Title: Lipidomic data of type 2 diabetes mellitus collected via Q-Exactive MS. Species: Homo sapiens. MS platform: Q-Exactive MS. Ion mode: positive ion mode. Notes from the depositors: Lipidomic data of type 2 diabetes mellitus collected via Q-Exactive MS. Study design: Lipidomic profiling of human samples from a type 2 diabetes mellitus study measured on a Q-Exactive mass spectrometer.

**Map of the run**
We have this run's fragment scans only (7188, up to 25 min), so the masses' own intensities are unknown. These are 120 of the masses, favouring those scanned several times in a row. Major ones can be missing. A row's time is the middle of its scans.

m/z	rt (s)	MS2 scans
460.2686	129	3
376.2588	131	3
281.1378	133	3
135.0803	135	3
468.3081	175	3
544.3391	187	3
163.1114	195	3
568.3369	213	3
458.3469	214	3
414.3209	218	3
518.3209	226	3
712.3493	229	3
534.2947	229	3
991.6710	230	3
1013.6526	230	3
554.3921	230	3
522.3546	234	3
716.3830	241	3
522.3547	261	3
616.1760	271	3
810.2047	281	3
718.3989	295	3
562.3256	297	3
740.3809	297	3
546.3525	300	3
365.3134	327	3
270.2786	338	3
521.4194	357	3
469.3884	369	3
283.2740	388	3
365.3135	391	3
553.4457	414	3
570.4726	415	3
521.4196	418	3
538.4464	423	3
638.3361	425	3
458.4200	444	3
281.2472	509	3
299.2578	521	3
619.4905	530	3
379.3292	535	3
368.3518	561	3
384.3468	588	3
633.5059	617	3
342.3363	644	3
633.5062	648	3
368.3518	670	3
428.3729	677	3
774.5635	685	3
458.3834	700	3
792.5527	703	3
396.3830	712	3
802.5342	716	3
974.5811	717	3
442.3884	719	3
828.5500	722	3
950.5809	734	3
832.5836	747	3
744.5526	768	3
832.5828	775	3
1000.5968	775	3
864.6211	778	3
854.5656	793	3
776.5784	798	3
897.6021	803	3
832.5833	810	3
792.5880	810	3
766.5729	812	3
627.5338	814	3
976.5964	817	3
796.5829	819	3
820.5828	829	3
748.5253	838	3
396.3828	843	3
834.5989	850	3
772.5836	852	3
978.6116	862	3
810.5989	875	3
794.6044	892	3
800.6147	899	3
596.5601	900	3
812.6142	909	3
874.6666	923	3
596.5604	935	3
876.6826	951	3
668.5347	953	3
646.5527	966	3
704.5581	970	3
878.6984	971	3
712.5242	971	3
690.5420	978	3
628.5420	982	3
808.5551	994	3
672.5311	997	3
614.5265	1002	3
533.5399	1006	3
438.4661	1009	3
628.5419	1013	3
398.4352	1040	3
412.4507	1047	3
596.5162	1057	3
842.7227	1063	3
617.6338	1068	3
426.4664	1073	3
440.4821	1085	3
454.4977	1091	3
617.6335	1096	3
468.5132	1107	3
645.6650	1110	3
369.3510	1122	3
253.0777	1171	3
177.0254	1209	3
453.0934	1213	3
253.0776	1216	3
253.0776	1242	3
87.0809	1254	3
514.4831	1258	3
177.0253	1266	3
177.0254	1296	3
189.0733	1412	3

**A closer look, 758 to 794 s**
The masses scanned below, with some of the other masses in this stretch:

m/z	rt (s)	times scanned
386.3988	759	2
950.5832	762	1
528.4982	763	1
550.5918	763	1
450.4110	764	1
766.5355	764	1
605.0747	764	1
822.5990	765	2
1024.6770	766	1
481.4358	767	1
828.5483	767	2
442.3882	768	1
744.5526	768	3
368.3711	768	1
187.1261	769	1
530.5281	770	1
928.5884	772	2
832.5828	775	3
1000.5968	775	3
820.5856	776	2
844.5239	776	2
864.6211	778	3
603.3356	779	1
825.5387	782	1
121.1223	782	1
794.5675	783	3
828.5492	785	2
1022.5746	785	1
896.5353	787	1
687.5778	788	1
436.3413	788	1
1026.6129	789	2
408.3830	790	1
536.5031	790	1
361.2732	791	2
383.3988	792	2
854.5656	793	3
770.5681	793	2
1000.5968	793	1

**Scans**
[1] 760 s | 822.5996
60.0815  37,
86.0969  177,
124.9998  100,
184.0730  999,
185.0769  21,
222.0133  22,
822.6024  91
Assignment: Ion formula C47H85NO8P+; adduct and structure open. Confidence 0.99.
Peak formulas, by exact mass: 86.0969 C5H12N+ | 124.9998 C2H6O4P+ | 184.0730 C5H15NO4P+ | 822.6024 C47H85NO8P+ precursor

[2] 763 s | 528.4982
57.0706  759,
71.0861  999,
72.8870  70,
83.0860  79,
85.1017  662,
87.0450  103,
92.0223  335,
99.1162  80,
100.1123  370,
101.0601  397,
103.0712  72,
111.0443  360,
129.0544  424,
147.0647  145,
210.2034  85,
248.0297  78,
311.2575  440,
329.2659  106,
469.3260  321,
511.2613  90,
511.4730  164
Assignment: Ion formula C32H66NO4+; adduct and structure open. Confidence 1.00. Likely class: Fatty Acyls.
Peak formulas, by exact mass: 57.0706 C4H9+ | 71.0861 C5H11+ | 83.0860 C6H11+ | 85.1017 C6H13+ | 87.0450 C4H7O2+ | 99.1162 C7H15+ | 101.0601 C5H9O2+ | 111.0443 C6H7O2+ | 129.0544 C6H9O3+ | 147.0647 C6H11O4+ | 511.4730 C32H63O4+

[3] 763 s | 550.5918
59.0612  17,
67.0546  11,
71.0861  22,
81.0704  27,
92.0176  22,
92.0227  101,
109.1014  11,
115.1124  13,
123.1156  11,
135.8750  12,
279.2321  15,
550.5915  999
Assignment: Best ion formula, uncertain: C37H76NO+. A better scan would help confirm this.

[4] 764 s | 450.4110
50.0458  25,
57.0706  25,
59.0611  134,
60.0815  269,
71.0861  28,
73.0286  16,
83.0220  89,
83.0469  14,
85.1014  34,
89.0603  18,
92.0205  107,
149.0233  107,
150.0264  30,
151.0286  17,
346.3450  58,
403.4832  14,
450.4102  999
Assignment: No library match. Formula: undetermined. Fragments with one fitting formula: 149.0233 C8H5O3+, 89.0603 C4H9O2+, 85.1014 C6H13+, 73.0286 C3H5O2+, 71.0861 C5H11+. Often a marker: 149.0233 (phthalate); isomers are possible.

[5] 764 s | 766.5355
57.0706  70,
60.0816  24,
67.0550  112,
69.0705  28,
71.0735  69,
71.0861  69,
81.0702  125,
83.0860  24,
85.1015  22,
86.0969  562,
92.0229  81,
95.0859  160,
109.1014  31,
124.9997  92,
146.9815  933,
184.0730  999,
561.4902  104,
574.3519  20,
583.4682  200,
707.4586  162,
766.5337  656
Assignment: Ion formula C41H78NNaO8P+; adduct and structure open. Confidence 0.99.
Peak formulas, by exact mass: 57.0706 C4H9+ | 67.0550 C5H7+ | 71.0861 C5H11+ | 81.0702 C6H9+ | 86.0969 C5H12N+ | 95.0859 C7H11+ | 146.9815 C2H5NaO4P+ | 561.4902 C36H65O4+ | 766.5337 C41H78NNaO8P+ precursor

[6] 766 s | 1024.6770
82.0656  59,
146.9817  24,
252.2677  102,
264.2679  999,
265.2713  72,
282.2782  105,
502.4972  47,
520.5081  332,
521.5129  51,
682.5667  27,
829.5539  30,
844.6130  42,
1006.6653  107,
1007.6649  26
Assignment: Ion formula C52H98NO18+; adduct and structure open.

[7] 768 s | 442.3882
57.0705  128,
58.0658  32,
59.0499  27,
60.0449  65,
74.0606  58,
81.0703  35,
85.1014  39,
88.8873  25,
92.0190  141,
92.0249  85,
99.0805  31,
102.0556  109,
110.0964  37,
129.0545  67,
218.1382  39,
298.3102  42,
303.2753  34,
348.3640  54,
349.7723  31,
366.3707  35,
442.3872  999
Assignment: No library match. Formula: undetermined. Fragments with one fitting formula: 129.0545 C6H9O3+, 110.0964 C7H12N+, 102.0556 C4H8NO2+, 99.0805 C6H11O+, 92.0249 C4H2N3+, 85.1014 C6H13+, 81.0703 C6H9+, 74.0606 C3H8NO+, 60.0449 C2H6NO+, 57.0705 C4H9+.

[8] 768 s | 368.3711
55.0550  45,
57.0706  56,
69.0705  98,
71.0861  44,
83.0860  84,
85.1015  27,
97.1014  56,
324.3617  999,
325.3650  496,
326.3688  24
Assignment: Best ion formula, uncertain: C23H47N2O+. The selected precursor is its M+1 isotope peak.

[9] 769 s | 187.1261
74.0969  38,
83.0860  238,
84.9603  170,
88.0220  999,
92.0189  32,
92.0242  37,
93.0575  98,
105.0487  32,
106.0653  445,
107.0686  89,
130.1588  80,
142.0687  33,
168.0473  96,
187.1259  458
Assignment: Tentatively 3-cyclohexyl-1,1-dimethylthiourea, CN(C)C(=S)NC1CCCCC1 or a related isomer (C9H18N2S, [M+H]+). Confidence 0.52.
Candidates for C9H18N2S [M+H]+, with the chance of each: 3-cyclohexyl-1,1-dimethylthiourea, CN(C)C(=S)NC1CCCCC1, p=36% | other, p=64%
Peak formulas, by exact mass: 83.0860 C6H11+ | 88.0220 C3H6NS+ | 187.1259 C9H19N2S+ precursor

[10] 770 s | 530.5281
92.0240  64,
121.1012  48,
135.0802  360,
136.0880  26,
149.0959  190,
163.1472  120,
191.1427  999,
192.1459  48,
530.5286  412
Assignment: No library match. Formula: undetermined. Fragments with one fitting formula: 149.0959 C10H13O+, 135.0802 C9H11O+, 92.0240 C4H2N3+.

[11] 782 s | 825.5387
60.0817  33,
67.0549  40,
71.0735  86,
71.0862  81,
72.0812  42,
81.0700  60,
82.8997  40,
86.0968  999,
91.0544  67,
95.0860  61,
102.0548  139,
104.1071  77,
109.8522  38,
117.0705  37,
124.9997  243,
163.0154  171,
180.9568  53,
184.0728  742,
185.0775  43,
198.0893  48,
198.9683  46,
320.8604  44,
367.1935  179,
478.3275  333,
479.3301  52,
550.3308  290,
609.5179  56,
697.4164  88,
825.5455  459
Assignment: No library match. Formula: undetermined. Fragments with one fitting formula: 104.1071 C5H14NO+, 102.0548 C4H8NO2+, 95.0860 C7H11+, 91.0544 C7H7+, 86.0968 C5H12N+, 81.0700 C6H9+, 71.0862 C5H11+.

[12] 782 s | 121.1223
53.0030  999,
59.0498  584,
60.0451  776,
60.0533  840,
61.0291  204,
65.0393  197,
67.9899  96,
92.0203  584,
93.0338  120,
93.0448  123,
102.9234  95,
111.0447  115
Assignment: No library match. Formula: undetermined.

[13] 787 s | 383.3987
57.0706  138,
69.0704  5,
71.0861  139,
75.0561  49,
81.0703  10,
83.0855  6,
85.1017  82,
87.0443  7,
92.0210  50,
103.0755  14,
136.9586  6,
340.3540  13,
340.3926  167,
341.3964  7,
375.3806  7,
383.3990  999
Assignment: Likely formula C24H50N2O ([M+H]+, ion C24H51N2O+). Confidence 0.92.
Candidates for C24H50N2O [M+H]+, with the chance of each: tricosylurea, CCCCCCCCCCCCCCCCCCCCCCCNC(N)=O, p=17% | other, p=83%
Peak formulas, by exact mass: 57.0706 C4H9+ | 71.0861 C5H11+ | 75.0561 C2H7N2O+ | 81.0703 C6H9+ | 85.1017 C6H13+ | 383.3990 C24H51N2O+ precursor

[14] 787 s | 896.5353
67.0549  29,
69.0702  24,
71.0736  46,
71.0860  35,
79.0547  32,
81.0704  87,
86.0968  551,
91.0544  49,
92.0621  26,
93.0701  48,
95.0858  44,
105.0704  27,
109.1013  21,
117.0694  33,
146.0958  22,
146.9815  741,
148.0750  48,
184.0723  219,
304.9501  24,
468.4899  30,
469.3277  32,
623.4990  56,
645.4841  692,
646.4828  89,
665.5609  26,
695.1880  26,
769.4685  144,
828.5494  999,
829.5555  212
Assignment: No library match. Formula: undetermined. Fragments with one fitting formula: 86.0968 C5H12N+, 81.0704 C6H9+.

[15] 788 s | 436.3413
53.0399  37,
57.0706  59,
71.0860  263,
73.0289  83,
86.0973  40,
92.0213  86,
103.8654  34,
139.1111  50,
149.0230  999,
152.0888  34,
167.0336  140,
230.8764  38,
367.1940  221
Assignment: Likely formula C26H42O4 ([M+NH4]+, ion C26H46NO4+). Confidence 0.89.
Candidates for C26H42O4 [M+NH4]+, with the chance of each: Dinonyl phthalate, CCCCCCCCCOC(=O)c1ccccc1C(=O)OCCCCCCCCC, p=11% | Octyl decyl phthalate, CCCCCCCCCCOC(=O)c1ccccc1C(=O)OCCCCCCCC, p=5% | 1-O-heptyl 2-O-undecyl benzene-1,2-dicarboxylate, CCCCCCCCCCCOC(=O)c1ccccc1C(=O)OCCCCCCC, p=4% | bis(2-ethylheptyl) benzene-1,2-dicarboxylate, CCCCCC(CC)COC(=O)c1ccccc1C(=O)OCC(CC)CCCCC, p=3% | other, p=77%
Peak formulas, by exact mass: 57.0706 C4H9+ | 71.0860 C5H11+ | 73.0289 C3H5O2+ | 139.1111 C9H15O+ | 149.0230 C8H5O3+ | 167.0336 C8H7O4+

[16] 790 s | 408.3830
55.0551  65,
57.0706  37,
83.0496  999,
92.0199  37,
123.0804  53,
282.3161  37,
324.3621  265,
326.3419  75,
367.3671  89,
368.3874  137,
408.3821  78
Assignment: Best ion formula, uncertain: C26H50NO2+. Confidence 0.76.
Peak formulas, by exact mass: 55.0551 C4H7+ | 83.0496 C5H7O+ | 123.0804 C8H11O+ | 324.3621 C22H46N+ | 326.3419 C21H44NO+ | 408.3821 C26H50NO2+ precursor

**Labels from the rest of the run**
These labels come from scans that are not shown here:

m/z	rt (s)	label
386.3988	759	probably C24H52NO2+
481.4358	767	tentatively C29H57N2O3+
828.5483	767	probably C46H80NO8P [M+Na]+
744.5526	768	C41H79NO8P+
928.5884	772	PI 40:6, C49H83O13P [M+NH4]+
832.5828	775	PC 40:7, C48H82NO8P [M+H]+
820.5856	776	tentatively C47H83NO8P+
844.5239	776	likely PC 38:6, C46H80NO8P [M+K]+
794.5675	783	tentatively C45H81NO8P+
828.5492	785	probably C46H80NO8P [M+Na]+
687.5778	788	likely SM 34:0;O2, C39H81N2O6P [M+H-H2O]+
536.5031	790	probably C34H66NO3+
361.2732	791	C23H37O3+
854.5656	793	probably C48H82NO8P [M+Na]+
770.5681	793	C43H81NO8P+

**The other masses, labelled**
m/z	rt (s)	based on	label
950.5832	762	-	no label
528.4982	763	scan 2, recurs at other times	C32H66NO4+ (perhaps background, or a peak's tail)
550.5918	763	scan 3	tentatively C37H76NO+
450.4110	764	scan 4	no label
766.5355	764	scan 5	C41H78NNaO8P+
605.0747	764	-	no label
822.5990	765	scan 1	C47H85NO8P+
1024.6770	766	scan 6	probably C52H98NO18+
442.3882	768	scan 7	no label
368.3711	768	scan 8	perhaps an isotope peak of C23H47N2O+
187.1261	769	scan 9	tentatively 3-cyclohexyl-1,1-dimethylthiourea or an isomer, C9H18N2S [M+H]+
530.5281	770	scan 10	no label
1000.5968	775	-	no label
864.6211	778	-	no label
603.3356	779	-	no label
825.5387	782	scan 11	no label
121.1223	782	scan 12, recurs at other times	no label (perhaps background, or a peak's tail)
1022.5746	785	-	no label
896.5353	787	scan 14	no label
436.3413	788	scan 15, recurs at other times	probably C26H42O4 [M+NH4]+ (perhaps background, or a peak's tail)
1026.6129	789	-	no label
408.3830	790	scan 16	tentatively C26H50NO2+
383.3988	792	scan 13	probably C24H50N2O [M+H]+
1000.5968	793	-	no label